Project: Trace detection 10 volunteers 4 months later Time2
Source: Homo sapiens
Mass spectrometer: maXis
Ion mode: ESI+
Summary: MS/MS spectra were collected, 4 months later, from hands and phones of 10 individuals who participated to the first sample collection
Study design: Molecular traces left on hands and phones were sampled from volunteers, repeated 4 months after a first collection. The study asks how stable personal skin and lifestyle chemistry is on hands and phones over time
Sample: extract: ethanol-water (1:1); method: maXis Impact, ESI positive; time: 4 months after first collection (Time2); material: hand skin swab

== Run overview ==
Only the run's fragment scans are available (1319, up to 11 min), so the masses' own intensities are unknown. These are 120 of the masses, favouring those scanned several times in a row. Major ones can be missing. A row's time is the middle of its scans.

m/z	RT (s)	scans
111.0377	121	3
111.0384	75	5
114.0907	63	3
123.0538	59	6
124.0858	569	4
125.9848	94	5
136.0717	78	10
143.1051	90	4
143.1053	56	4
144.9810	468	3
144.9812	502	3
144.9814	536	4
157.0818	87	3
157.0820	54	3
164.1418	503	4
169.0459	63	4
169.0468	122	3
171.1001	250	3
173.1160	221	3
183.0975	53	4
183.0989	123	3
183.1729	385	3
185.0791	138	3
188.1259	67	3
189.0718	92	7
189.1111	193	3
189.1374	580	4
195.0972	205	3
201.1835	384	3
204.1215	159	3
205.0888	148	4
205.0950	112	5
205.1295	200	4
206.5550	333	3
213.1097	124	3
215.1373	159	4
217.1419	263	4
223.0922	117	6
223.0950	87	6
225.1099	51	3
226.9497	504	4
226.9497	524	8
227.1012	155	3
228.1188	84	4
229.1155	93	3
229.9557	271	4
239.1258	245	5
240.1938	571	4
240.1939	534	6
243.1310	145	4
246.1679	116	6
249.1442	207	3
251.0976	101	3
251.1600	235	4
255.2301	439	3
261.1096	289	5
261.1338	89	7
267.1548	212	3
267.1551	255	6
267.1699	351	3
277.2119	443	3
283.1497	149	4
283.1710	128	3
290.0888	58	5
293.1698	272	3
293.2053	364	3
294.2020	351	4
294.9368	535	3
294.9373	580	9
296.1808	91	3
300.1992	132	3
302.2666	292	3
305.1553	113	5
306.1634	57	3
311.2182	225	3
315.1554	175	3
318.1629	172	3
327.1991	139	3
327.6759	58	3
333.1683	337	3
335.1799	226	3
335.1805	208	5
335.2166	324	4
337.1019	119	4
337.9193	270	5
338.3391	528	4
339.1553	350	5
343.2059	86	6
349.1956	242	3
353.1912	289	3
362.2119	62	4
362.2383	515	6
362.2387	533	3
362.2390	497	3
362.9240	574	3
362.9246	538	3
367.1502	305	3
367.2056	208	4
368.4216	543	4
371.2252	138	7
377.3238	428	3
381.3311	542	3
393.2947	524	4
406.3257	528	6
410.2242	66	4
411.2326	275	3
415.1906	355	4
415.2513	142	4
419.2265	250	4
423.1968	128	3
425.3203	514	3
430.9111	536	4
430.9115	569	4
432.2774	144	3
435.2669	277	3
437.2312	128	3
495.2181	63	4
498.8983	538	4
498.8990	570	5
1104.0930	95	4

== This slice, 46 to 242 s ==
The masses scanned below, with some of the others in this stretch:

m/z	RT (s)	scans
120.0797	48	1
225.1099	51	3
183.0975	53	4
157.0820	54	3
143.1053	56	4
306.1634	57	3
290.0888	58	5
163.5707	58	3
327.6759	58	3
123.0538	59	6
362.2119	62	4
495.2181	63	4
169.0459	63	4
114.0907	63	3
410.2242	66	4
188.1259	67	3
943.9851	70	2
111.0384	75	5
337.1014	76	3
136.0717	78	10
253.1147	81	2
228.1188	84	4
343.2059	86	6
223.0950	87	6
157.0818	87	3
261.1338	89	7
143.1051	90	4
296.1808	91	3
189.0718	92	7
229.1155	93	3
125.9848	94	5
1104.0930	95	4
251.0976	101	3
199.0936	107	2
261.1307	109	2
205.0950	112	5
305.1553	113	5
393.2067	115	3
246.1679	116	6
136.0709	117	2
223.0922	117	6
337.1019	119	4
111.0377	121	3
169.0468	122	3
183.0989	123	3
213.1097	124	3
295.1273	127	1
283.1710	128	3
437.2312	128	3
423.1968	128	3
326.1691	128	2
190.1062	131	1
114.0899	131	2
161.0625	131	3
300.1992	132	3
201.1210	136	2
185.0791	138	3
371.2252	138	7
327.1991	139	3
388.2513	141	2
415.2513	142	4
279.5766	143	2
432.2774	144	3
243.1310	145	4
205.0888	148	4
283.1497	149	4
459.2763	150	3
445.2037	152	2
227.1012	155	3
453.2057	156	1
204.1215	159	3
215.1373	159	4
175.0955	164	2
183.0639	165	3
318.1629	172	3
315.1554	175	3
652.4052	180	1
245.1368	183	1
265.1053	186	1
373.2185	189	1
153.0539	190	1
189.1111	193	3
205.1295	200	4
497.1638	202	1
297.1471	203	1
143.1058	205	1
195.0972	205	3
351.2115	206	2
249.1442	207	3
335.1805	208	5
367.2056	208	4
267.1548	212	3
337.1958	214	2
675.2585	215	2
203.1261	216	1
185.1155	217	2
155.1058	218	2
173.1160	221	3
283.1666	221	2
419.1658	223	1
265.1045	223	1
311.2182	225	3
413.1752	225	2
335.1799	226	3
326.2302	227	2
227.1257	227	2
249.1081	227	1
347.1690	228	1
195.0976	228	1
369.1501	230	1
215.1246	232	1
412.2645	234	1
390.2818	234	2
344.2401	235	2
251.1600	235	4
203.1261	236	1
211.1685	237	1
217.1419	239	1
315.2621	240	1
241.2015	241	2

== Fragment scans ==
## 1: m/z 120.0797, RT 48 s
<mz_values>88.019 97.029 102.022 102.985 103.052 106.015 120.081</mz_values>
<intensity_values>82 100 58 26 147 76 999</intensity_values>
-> Best ion formula, uncertain: C8H10N+. Possibly formed in the source.

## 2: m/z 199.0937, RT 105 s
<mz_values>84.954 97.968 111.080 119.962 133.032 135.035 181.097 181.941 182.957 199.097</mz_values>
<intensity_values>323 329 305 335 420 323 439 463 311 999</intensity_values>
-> Best ion formula, uncertain: C10H15O4+. A better scan would help confirm this. Some main peaks are unassigned, so the spectrum may be mixed.

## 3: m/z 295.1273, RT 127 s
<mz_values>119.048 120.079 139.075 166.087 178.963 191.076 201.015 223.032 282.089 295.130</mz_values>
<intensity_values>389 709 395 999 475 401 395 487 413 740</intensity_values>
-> Best ion formula, uncertain: C14H19N2O5+. A better scan would help confirm this. Some main peaks are unassigned, so the spectrum may be mixed.

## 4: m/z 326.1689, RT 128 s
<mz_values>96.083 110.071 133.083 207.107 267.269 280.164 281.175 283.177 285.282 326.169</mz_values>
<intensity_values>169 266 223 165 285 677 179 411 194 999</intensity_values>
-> Best ion formula, uncertain: C15H24N3O5+. This spectrum alone may not be enough to confirm it.

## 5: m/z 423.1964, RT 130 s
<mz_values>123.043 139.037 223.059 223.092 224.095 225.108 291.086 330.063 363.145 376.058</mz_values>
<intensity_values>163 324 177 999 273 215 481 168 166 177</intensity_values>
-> Best ion formula, uncertain: C20H32NaO8+. This spectrum alone may not be enough to confirm it.
Peak formulas, by exact mass: m/z 363.145 C17H24NaO7+ (loss of C3H8O); m/z 291.086 C13H16NaO6+ (loss of C7H16O2); m/z 225.108 C10H18NaO4+ (loss of C10H14O4); m/z 223.092 C10H16NaO4+

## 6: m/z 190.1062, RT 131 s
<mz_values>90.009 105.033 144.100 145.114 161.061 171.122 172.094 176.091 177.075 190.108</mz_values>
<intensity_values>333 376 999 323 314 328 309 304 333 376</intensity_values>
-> Best ion formula, uncertain: C8H16NO4+. A better scan would help confirm this. Some main peaks are unassigned, so the spectrum may be mixed.

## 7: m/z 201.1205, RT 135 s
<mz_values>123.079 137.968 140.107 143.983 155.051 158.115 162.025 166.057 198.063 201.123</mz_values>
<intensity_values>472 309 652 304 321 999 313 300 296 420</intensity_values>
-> The ion is C9H17N2O3+. A better scan would help confirm this. Some main peaks are unassigned, so the spectrum may be mixed.

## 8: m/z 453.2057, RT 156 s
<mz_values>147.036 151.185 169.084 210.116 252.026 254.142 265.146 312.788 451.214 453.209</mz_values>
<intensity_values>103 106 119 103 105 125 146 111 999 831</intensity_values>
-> Best ion formula, uncertain: C18H38KO10+. Another ion of the same compound would help confirm this. Some main peaks are unassigned, so the spectrum may be mixed.

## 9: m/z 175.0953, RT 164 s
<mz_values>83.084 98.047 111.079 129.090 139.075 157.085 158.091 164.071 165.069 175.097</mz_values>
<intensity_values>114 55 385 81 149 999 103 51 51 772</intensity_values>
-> The ion is C8H15O4+. Possibly formed in the source.
Peak formulas, by exact mass: m/z 175.097 C8H15O4+ precursor; m/z 157.085 C8H13O3+ (loss of H2O); m/z 139.075 C8H11O2+ (loss of 2 H2O); m/z 129.090 C7H13O2+ (loss of CH2O2); m/z 111.079 C7H11O+ (loss of CH2O2 + H2O); m/z 83.084 C6H11+ (loss of C2H4O4)

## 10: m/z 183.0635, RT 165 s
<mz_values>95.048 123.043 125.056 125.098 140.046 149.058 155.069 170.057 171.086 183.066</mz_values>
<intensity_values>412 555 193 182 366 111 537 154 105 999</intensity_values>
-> Tentatively Syringaldehyde, COc1cc(C=O)cc(OC)c1O (C9H10O4, [M+H]+).

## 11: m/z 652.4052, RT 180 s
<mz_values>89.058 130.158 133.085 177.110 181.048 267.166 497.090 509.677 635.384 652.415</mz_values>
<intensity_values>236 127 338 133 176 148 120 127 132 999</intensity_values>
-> Best ion formula, uncertain: C28H62NO15+. Another ion of the same compound would help confirm this.

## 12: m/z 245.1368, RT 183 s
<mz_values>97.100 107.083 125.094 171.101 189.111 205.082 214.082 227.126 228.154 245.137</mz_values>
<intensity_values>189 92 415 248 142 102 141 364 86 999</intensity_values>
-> Best ion formula, uncertain: C12H21O5+. A better scan would help confirm this.

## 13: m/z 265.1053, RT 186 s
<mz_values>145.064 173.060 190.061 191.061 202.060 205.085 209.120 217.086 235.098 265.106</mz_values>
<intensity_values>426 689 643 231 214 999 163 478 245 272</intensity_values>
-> The ion is C14H17O5+.
Candidates for C14H16O5 [M+H]+, with the chance of each: COC(=O)C=CC=Cc1cc(OC)c(O)c(OC)c1, p=0.13; something else, p=0.87
Peak formulas, by exact mass: m/z 265.106 C14H17O5+ precursor; m/z 235.098 C13H15O4+ (loss of CH2O); m/z 217.086 C13H13O3+ (loss of CH4O2); m/z 205.085 C12H13O3+ (loss of C2H4O2); m/z 173.060 C11H9O2+ (loss of C3H8O3); m/z 145.064 C10H9O+ (loss of C4H8O4)

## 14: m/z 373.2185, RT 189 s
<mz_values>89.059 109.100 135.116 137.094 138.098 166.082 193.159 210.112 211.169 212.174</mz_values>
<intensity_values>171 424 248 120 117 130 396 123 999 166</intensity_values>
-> Best ion formula, uncertain: C19H33O7+.
Peak formulas, by exact mass: m/z 211.169 C13H23O2+ (loss of C6H10O5); m/z 193.159 C13H21O+ (loss of C6H12O6); m/z 137.094 C9H13O+; m/z 135.116 C10H15+; m/z 109.100 C8H13+; m/z 89.059 C4H9O2+

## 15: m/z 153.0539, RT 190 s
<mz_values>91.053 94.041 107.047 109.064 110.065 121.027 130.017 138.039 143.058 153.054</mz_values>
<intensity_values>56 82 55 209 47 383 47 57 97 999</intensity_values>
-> The ion is C8H9O3+.
Candidates for C8H8O3 [M+H]+, with the chance of each: methyl oxepine-3-carboxylate, COC(=O)C1=COC=CC=C1, p=0.06; 2-(1-methoxyethylidene)cyclopent-4-ene-1,3-dione, COC(C)=C1C(=O)C=CC1=O, p=0.05; something else, p=0.89
Peak formulas, by exact mass: m/z 153.054 C8H9O3+ precursor; m/z 121.027 C7H5O2+ (loss of CH4O); m/z 109.064 C7H9O+ (loss of CO2); m/z 107.047 C7H7O+ (loss of CH2O2); m/z 91.053 C7H7+ (loss of CH2O3)

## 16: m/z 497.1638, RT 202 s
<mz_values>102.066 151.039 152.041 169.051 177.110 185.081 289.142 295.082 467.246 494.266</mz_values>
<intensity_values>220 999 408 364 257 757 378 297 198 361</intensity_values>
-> Best ion formula, uncertain: C23H29O12+.

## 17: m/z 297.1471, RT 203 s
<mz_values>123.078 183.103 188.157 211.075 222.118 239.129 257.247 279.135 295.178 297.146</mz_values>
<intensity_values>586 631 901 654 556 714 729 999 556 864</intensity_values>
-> Best ion formula, uncertain: C19H21O3+. A better scan would help confirm this. Some main peaks are unassigned, so the spectrum may be mixed.

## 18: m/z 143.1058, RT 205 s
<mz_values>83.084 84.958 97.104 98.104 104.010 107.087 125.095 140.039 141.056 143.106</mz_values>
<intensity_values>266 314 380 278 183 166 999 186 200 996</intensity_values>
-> The ion is C8H15O2+.

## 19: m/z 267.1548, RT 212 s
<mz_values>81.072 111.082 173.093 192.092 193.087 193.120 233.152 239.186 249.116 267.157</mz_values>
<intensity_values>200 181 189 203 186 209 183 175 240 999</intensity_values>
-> Best ion formula, uncertain: C15H23O4+. A better scan would help confirm this. Some main peaks are unassigned, so the spectrum may be mixed.

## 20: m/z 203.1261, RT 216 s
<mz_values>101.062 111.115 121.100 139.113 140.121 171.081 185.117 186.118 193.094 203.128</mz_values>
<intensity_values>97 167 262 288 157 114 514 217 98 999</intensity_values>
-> Best ion formula, uncertain: C10H19O4+.

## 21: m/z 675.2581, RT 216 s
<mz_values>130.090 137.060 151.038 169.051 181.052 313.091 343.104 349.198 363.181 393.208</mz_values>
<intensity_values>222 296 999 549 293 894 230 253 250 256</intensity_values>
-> [M+H]+ of C34H42O14; a weak lead is COc1cc(CC(CO)C(CO)Cc2ccc(OC3OC(COC(=O)c4ccc(O)c(OC)c4)C(O)C(O)C3O)c(OC)c2)ccc1O or something close to it. Class: Lignan glycosides. A better scan would help confirm this.
Candidates for C34H42O14 [M+H]+, with the chance of each: COc1cc(CC(CO)C(CO)Cc2ccc(OC3OC(COC(=O)c4ccc(O)c(OC)c4)C(O)C(O)C3O)c(OC)c2)ccc1O, p=0.36; something else, p=0.64
Peak formulas, by exact mass: m/z 363.181 C20H27O6+; m/z 343.104 C15H19O9+; m/z 313.091 C14H17O8+; m/z 151.038 C8H7O3+; m/z 137.060 C8H9O2+

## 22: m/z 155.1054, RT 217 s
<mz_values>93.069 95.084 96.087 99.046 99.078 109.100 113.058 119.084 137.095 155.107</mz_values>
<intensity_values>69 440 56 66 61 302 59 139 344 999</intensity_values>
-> C9H15O2+; most likely C9H14O2 as [M+H]+. No structure assigned. Class: Lactones.
Candidates for C9H14O2 [M+H]+, with the chance of each: Octahydrocoumarin, trans-(-)-, O=C1CCC2CCCCC2O1, p=0.33; 5-pent-1-enyloxolan-2-one, CCCC=CC1CCC(=O)O1, p=0.18; 5-(3-methylbut-1-enyl)oxolan-2-one, CC(C)C=CC1CCC(=O)O1, p=0.05; 5-(2,2-dimethylcyclopropyl)oxolan-2-one, CC1(C)CC1C1CCC(=O)O1, p=0.03; something else, p=0.41
Peak formulas, by exact mass: m/z 155.107 C9H15O2+ precursor; m/z 137.095 C9H13O+ (loss of H2O); m/z 119.084 C9H11+ (loss of 2 H2O); m/z 109.100 C8H13+ (loss of CH2O2); m/z 95.084 C7H11+ (loss of C2H4O2); m/z 93.069 C7H9+ (loss of C2H6O2)

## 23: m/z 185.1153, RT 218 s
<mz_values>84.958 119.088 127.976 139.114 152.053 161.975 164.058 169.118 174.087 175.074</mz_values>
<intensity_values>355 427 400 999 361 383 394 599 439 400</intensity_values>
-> Best ion formula, uncertain: C10H17O3+. A better scan would help confirm this. Some main peaks are unassigned, so the spectrum may be mixed.

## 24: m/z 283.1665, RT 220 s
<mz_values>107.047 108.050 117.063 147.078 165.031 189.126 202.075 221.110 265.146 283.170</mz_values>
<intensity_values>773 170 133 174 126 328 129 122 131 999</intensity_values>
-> Best ion formula, uncertain: C19H23O2+. A better scan would help confirm this. Some main peaks are unassigned, so the spectrum may be mixed.

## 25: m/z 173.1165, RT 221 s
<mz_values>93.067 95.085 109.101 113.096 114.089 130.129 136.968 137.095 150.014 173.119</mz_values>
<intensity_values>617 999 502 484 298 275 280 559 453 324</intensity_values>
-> Best ion formula, uncertain: C9H17O3+. Some main peaks are unassigned, so the spectrum may be mixed.

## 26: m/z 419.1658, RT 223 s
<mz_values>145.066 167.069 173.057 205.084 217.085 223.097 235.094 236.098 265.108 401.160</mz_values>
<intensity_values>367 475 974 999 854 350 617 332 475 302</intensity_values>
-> Tentatively syringaresinol, COc1cc(C2OCC3C(c4cc(OC)c(O)c(OC)c4)OCC23)cc(OC)c1O (C22H26O8, [M+H]+).
Candidates for C22H26O8 [M+H]+, with the chance of each: syringaresinol, COc1cc(C2OCC3C(c4cc(OC)c(O)c(OC)c4)OCC23)cc(OC)c1O, p=0.58; COc1cc(CC2COC(c3ccc(O)c(OC)c3)C2(O)COC(C)=O)ccc1O, p=0.07; something else, p=0.35
Peak formulas, by exact mass: m/z 401.160 C22H25O7+ (loss of H2O); m/z 265.108 C14H17O5+ (loss of C8H10O3); m/z 235.094 C13H15O4+ (loss of C9H12O4); m/z 223.097 C12H15O4+ (loss of C10H12O4); m/z 217.085 C13H13O3+; m/z 205.084 C12H13O3+; m/z 167.069 C9H11O3+; m/z 145.066 C10H9O+

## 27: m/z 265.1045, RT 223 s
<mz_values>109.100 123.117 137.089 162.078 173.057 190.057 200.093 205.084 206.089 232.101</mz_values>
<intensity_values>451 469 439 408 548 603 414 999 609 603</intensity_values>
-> The ion is C14H17O5+. A better scan would help confirm this. Some main peaks are unassigned, so the spectrum may be mixed.

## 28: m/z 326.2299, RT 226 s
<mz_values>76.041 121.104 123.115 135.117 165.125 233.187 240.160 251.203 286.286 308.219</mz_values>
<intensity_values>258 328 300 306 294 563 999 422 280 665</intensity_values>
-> Best ion formula, uncertain: C18H32NO4+. Another ion of the same compound would help confirm this.

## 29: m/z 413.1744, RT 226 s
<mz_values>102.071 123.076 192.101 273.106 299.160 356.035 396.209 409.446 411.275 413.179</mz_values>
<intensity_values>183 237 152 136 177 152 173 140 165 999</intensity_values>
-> The ion is C18H30NaO9+. Another ion of the same compound would help confirm this.

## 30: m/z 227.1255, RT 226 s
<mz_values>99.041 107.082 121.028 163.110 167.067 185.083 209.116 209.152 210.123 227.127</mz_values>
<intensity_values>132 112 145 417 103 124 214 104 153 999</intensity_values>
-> Best ion formula, uncertain: C12H19O4+. A better scan would help confirm this.

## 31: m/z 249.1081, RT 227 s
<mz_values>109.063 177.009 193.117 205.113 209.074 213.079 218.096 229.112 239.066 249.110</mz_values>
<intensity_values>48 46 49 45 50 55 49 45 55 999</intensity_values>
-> Best ion formula, uncertain: C12H18NaO4+. Another ion of the same compound would help confirm this.

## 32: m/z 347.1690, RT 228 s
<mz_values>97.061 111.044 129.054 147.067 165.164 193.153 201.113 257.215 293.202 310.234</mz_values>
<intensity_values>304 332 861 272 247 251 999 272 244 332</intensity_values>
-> The ion is C16H27O8+. A better scan would help confirm this. Some main peaks are unassigned, so the spectrum may be mixed.

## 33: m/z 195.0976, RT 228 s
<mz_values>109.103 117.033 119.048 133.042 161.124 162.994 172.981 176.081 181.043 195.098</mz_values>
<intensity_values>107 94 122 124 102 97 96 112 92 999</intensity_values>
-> Best ion formula, uncertain: C9H16NaO3+. Another ion of the same compound would help confirm this.

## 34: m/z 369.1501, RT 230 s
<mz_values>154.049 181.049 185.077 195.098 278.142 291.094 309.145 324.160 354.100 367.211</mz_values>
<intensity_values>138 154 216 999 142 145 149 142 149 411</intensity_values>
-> The ion is C16H26NaO8+. Another ion of the same compound would help confirm this.

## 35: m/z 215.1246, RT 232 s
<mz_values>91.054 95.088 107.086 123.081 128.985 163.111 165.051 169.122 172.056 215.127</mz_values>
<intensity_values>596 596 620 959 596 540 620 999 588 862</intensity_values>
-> Best ion formula, uncertain: C11H19O4+. A better scan would help confirm this. Some main peaks are unassigned, so the spectrum may be mixed.

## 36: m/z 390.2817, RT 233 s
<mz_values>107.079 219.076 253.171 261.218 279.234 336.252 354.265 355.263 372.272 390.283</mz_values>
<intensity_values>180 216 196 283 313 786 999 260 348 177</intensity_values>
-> C20H40NO6+; most likely C20H39NO6 as [M+H]+. No structure assigned. A better scan would help confirm this.
Candidates for C20H39NO6 [M+H]+, with the chance of each: O=C(O)CNC(=O)CCCCCCCC(O)C(O)CCCCCCCCO (in silico), p=0.11; something else, p=0.89
Peak formulas, by exact mass: m/z 390.283 C20H40NO6+ precursor; m/z 372.272 C20H38NO5+ (loss of H2O); m/z 354.265 C20H36NO4+ (loss of 2 H2O); m/z 336.252 C20H34NO3+ (loss of 3 H2O); m/z 279.234 C18H31O2+; m/z 261.218 C18H29O+

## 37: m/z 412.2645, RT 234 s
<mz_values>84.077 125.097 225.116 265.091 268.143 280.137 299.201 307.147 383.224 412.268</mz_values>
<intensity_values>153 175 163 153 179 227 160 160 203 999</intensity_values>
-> Elutes with scan 36, and together they fit one molecule, C20H39NO6, as [M+H]+ there and [M+Na]+ here. That would make the ion C20H39NNaO6+.

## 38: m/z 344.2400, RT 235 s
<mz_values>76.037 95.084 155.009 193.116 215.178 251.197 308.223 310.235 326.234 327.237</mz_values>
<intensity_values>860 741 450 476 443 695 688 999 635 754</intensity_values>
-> Best ion formula, uncertain: C18H34NO5+. A better scan would help confirm this. Some main peaks are unassigned, so the spectrum may be mixed.

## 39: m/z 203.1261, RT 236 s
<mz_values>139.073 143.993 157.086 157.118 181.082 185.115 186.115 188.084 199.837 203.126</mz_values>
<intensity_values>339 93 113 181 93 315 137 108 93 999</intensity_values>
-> Best ion formula, uncertain: C10H19O4+. A better scan would help confirm this.

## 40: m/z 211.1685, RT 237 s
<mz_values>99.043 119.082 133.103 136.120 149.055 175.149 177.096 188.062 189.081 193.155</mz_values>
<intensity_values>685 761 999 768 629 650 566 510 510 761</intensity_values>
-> Best ion formula, uncertain: C13H23O2+. Some main peaks are unassigned, so the spectrum may be mixed.

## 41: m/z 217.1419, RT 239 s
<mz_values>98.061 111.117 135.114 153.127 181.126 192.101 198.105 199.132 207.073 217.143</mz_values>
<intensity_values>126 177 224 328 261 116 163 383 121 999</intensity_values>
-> Best ion formula, uncertain: C11H21O4+.

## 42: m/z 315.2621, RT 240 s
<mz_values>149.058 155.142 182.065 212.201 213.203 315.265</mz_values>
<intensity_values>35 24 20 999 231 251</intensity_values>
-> The ion is C17H35N2O3+. A better scan would help confirm this.
Candidates for C17H34N2O3 [M+H]+, with the chance of each: 2-[3-(decanoylamino)propyl-dimethylazaniumyl]acetate, CCCCCCCCCC(=O)NCCC[N+](C)(C)CC(=O)[O-], p=0.43; something else, p=0.57
Peak formulas, by exact mass: m/z 315.265 C17H35N2O3+ precursor; m/z 212.201 C13H26NO+ (loss of C4H9NO2)

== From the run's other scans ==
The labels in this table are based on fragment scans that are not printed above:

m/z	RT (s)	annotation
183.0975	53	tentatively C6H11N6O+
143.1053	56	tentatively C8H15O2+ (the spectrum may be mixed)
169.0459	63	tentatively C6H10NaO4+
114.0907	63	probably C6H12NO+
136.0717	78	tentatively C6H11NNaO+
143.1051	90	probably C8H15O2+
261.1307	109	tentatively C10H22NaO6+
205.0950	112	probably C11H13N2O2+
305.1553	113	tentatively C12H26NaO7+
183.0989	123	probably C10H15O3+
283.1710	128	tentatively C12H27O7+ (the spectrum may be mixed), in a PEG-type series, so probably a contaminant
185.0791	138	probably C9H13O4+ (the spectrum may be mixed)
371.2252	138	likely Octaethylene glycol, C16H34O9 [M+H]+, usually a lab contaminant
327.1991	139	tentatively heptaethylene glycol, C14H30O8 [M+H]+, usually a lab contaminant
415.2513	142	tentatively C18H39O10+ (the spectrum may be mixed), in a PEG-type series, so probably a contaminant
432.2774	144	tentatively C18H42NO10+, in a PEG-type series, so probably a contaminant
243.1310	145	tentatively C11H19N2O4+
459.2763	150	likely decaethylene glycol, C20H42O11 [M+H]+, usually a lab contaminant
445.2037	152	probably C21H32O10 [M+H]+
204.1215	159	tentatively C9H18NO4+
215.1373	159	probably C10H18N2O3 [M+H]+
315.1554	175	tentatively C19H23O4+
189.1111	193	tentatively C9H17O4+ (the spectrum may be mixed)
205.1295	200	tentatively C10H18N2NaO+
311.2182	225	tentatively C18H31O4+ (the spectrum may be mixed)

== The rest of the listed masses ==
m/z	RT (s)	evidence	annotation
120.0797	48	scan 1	tentatively C8H10N+
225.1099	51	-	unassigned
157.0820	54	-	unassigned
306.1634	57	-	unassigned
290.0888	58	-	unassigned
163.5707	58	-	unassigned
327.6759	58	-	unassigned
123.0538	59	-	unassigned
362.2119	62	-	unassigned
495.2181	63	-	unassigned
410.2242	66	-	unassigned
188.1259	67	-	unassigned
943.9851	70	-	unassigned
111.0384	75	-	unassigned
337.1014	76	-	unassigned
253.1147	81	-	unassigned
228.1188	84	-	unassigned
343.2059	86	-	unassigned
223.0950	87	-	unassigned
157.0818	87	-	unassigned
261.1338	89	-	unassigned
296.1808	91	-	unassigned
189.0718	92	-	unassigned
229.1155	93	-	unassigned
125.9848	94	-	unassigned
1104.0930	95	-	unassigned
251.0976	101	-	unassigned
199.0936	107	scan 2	tentatively C10H15O4+ (the spectrum may be mixed)
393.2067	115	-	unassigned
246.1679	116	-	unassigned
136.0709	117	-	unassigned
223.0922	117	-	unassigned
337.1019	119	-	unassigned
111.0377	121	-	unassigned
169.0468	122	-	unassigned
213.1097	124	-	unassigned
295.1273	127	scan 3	tentatively C14H19N2O5+ (the spectrum may be mixed)
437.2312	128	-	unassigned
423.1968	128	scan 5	tentatively C20H32NaO8+
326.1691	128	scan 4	tentatively C15H24N3O5+
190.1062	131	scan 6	tentatively C8H16NO4+ (the spectrum may be mixed)
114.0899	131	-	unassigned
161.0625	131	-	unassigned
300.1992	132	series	likely a PEG-type polymer or detergent, in a series 44.026 Da apart in neutral mass
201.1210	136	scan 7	probably C9H17N2O3+ (the spectrum may be mixed)
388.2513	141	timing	probably [M+NH4]+ of the molecule that gives 371.2252 (likely Octaethylene glycol), usually a lab contaminant
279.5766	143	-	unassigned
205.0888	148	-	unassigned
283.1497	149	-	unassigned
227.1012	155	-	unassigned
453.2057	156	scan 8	tentatively C18H38KO10+ (the spectrum may be mixed)
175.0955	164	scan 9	C8H15O4+
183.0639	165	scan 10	tentatively Syringaldehyde, C9H10O4 [M+H]+
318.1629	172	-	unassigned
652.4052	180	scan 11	tentatively C28H62NO15+
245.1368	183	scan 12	tentatively C12H21O5+
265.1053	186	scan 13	C14H17O5+
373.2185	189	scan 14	tentatively C19H33O7+
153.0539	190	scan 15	C8H9O3+
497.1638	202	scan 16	tentatively C23H29O12+
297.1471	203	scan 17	tentatively C19H21O3+ (the spectrum may be mixed)
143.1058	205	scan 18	probably C8H15O2+
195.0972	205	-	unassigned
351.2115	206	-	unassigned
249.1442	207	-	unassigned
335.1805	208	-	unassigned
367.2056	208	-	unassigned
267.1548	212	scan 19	tentatively C15H23O4+ (the spectrum may be mixed)
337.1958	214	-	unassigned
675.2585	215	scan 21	tentatively COc1cc(CC(CO)C(CO)Cc2ccc(OC3OC(COC(=O)c4ccc(O)c(OC)c4)C(O)C(O)C3O)c(OC)c2)ccc1O or an isomer, C34H42O14 [M+H]+
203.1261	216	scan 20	tentatively C10H19O4+
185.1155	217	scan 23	tentatively C10H17O3+ (the spectrum may be mixed)
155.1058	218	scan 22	probably C9H14O2 [M+H]+
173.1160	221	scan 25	tentatively C9H17O3+ (the spectrum may be mixed)
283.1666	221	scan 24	tentatively C19H23O2+ (the spectrum may be mixed)
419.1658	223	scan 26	tentatively syringaresinol, C22H26O8 [M+H]+
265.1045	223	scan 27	probably C14H17O5+ (the spectrum may be mixed)
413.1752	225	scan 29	probably C18H30NaO9+
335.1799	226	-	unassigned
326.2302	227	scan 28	tentatively C18H32NO4+
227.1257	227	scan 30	tentatively C12H19O4+
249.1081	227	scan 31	tentatively C12H18NaO4+
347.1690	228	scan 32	probably C16H27O8+ (the spectrum may be mixed)
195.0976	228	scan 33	tentatively C9H16NaO3+
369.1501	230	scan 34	probably C16H26NaO8+
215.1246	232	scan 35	tentatively C11H19O4+ (the spectrum may be mixed)
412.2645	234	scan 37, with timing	probably [M+Na]+ of the molecule that gives 390.2818 (C20H39NO6)
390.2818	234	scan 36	probably C20H39NO6 [M+H]+
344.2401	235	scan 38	tentatively C18H34NO5+ (the spectrum may be mixed)
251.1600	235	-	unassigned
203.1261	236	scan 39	tentatively C10H19O4+
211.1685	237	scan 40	tentatively C13H23O2+ (the spectrum may be mixed)
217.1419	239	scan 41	tentatively C11H21O4+
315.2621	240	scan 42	probably C17H35N2O3+
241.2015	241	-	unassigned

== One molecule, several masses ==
- At 138 s, 2 masses probably come from one molecule, likely Octaethylene glycol (C16H34O9), usually a lab contaminant: 371.2252 [M+H]+ and 388.2513 [M+NH4]+.
- At 234 s, 2 masses probably come from one molecule, C20H39NO6: 390.2818 [M+H]+ and 412.2645 [M+Na]+.